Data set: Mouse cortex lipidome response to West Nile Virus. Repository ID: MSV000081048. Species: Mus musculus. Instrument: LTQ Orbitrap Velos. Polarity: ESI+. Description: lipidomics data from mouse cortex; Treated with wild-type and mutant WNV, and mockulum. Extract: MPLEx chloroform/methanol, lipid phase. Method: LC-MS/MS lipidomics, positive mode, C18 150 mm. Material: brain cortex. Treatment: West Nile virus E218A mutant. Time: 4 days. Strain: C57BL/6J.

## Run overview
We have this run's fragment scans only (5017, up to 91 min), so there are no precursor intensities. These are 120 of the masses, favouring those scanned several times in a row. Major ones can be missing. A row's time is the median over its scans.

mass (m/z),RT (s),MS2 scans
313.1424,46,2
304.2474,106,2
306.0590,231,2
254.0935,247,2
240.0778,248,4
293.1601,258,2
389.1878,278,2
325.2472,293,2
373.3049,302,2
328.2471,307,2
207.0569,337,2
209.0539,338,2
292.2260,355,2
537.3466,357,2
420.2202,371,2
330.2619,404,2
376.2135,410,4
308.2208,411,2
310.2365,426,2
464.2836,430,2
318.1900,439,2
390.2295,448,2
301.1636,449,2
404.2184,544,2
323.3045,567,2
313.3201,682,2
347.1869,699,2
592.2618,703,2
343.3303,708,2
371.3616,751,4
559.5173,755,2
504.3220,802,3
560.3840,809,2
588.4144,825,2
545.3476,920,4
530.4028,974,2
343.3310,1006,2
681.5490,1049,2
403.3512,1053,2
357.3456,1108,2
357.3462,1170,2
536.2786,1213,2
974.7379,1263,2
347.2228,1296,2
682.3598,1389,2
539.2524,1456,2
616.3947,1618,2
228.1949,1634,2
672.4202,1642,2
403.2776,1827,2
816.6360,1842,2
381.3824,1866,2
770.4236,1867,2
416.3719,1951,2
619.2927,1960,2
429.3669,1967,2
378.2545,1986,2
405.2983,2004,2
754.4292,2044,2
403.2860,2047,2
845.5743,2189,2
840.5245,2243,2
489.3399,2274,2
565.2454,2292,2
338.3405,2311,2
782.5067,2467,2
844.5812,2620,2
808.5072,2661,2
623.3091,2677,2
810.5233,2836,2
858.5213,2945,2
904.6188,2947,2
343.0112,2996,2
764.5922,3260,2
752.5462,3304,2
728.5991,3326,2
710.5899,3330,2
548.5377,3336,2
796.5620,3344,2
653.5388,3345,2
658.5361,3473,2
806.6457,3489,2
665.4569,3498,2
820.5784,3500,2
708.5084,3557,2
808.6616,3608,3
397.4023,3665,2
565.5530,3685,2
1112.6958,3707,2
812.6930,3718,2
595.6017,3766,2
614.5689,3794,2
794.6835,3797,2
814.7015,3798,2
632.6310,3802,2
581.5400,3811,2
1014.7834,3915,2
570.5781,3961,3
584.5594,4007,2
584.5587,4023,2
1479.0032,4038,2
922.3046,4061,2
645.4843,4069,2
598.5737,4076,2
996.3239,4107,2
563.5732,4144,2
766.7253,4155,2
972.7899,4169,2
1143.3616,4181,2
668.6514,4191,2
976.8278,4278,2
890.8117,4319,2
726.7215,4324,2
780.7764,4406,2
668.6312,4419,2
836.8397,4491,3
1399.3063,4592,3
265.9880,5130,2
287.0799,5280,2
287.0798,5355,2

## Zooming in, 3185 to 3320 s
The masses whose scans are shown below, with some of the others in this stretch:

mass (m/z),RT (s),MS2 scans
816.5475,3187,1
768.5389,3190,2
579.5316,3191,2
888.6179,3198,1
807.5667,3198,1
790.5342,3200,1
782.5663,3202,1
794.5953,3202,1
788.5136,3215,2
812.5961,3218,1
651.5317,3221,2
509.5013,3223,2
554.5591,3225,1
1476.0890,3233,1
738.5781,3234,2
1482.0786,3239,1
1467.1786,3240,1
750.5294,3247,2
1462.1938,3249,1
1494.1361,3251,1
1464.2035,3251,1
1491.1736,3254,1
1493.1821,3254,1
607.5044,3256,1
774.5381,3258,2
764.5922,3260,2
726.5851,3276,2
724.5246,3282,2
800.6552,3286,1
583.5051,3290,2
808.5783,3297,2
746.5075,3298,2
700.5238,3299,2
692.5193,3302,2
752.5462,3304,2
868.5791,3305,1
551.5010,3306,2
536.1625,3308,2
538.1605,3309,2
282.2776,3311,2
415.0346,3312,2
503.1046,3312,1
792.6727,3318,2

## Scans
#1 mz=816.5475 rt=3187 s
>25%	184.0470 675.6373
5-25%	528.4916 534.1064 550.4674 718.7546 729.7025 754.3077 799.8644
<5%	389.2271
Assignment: Tentative composition C47H79NO8P+. A better scan would help confirm this.

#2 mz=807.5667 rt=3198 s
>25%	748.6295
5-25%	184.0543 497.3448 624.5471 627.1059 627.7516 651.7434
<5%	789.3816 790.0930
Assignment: Tentative composition C46H81NO8P+. The selected precursor is its M+1 isotope peak.

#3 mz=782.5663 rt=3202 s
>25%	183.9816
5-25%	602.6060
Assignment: Tentative composition C44H81NO8P+. Much of the strong signal is not assigned to this ion.

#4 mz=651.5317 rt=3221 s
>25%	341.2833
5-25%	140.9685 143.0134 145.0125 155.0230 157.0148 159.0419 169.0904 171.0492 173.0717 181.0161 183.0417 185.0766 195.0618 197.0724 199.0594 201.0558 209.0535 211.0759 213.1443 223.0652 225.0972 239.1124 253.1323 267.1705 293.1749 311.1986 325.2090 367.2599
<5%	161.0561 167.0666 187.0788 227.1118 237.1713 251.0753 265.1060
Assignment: Ion C43H71O4+, likely [M+H-H2O]+ of C43H72O5; structure open. A better scan would help confirm this.
Peak formulas, by exact mass: 341.2833 C24H37O+; 311.1986 C21H27O2+; 293.1749 C17H25O4+; 211.0759 C14H11O2+

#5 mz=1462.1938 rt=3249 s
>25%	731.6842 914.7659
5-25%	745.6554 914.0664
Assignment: Tentative composition C82H167N4O12P2+. This ion alone may not settle the call. Much of the strong signal is not assigned to this ion.

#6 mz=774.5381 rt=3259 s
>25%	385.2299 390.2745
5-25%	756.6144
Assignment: Tentative composition C45H77NO7P+.
Peak formulas, by exact mass: 390.2745 C20H41NO4P+

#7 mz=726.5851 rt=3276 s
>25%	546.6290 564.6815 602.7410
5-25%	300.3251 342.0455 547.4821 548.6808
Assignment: Tentative composition C42H80NO8+. A better scan would help confirm this. Much of the strong signal is not assigned to this ion.

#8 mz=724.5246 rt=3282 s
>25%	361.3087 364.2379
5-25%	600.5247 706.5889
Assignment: Tentative composition C41H75NO7P+.
Peak formulas, by exact mass: 361.3087 C24H41O2+

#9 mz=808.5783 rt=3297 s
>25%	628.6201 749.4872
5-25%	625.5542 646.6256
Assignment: Tentative composition C44H84NNaO8P+. A better scan would help confirm this. Much of the strong signal is not assigned to this ion.

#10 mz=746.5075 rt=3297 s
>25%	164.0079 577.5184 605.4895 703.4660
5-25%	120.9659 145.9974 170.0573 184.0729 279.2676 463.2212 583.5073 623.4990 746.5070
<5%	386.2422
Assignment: Tentative composition C41H74NNaO7P+. A better scan would help confirm this.
Peak formulas, by exact mass: 746.5070 C41H74NNaO7P+ precursor; 703.4660 C39H69NaO7P+ loss of C2H5N; 577.5184 C37H69O4+ loss of C4H5NNaO3P; 463.2212 C23H37NaO6P+; 386.2422 C18H38NNaO4P+; 279.2676 C19H35O+; 164.0079 C2H8NNaO4P+; 145.9974 C2H6NNaO3P+

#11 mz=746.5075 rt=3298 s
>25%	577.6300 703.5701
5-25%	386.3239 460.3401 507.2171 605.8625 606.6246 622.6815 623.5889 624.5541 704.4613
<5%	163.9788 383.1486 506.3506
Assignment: Tentative composition C41H74NNaO7P+. A better scan would help confirm this. Much of the strong signal is not assigned to this ion.

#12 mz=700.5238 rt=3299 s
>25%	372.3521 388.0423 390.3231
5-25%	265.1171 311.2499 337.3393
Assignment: Composition C39H75NO7P+; not identified further. A better scan would help confirm this.

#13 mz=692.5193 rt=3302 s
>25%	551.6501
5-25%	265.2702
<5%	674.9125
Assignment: Tentative composition C37H75NO8P+. Much of the strong signal is not assigned to this ion.

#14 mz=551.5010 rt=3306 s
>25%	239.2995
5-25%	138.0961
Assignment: Tentative composition C35H67O4+.

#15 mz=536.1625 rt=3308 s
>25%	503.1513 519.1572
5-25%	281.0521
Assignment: Likely siloxane background ion. A better scan would help confirm this.

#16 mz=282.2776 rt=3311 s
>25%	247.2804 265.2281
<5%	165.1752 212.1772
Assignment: Composition C18H36NO+; not identified further. A better scan would help confirm this. Much of the strong signal is not assigned to this ion.

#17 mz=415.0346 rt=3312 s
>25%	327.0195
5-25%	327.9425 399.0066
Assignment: Likely inorganic or metal-containing ion. A better scan would help confirm this.

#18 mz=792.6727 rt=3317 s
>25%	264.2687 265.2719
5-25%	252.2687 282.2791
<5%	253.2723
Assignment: A weak lead: HexCer 42:2;O2, C48H91NO8, [M+H-H2O]+.
Peak formulas, by exact mass: 282.2791 C18H36NO+; 264.2687 C18H34N+; 252.2687 C17H34N+

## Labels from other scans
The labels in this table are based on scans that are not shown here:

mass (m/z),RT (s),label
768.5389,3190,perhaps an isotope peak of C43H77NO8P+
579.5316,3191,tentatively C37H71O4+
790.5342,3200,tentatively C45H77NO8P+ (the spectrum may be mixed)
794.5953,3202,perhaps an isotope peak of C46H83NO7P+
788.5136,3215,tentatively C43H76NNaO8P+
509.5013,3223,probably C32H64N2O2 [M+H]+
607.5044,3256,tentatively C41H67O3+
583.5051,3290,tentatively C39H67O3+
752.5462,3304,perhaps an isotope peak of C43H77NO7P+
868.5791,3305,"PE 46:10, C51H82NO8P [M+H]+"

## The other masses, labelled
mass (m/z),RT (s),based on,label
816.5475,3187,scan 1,tentatively C47H79NO8P+
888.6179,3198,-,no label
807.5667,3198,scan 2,perhaps an isotope peak of C46H81NO8P+
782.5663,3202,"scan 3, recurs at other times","tentatively C44H81NO8P+ (the spectrum may be mixed) (perhaps background, or a peak's tail)"
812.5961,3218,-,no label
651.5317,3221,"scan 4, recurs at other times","probably C43H72O5 [M+H-H2O]+ (perhaps background, or a peak's tail)"
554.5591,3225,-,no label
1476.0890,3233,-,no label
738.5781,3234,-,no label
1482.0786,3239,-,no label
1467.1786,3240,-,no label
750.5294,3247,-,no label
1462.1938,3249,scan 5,tentatively C82H167N4O12P2+ (the spectrum may be mixed)
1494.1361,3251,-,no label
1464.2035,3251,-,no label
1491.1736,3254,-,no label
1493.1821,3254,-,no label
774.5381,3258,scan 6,tentatively C45H77NO7P+
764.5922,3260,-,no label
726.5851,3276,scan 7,tentatively C42H80NO8+ (the spectrum may be mixed)
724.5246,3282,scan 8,tentatively C41H75NO7P+
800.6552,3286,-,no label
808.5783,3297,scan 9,tentatively C44H84NNaO8P+ (the spectrum may be mixed)
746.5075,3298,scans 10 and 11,tentatively C41H74NNaO7P+
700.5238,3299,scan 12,probably C39H75NO7P+
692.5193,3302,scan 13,tentatively C37H75NO8P+ (the spectrum may be mixed)
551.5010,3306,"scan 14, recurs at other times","tentatively C35H67O4+ (perhaps background, or a peak's tail)"
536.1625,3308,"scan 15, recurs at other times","probably a siloxane background ion (perhaps background, or a peak's tail)"
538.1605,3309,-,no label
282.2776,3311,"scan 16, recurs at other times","probably C18H36NO+ (the spectrum may be mixed) (perhaps background, or a peak's tail)"
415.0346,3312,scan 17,probably an inorganic or metal-containing ion
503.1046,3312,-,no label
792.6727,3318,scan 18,"tentatively HexCer 42:2;O2, C48H91NO8 [M+H-H2O]+"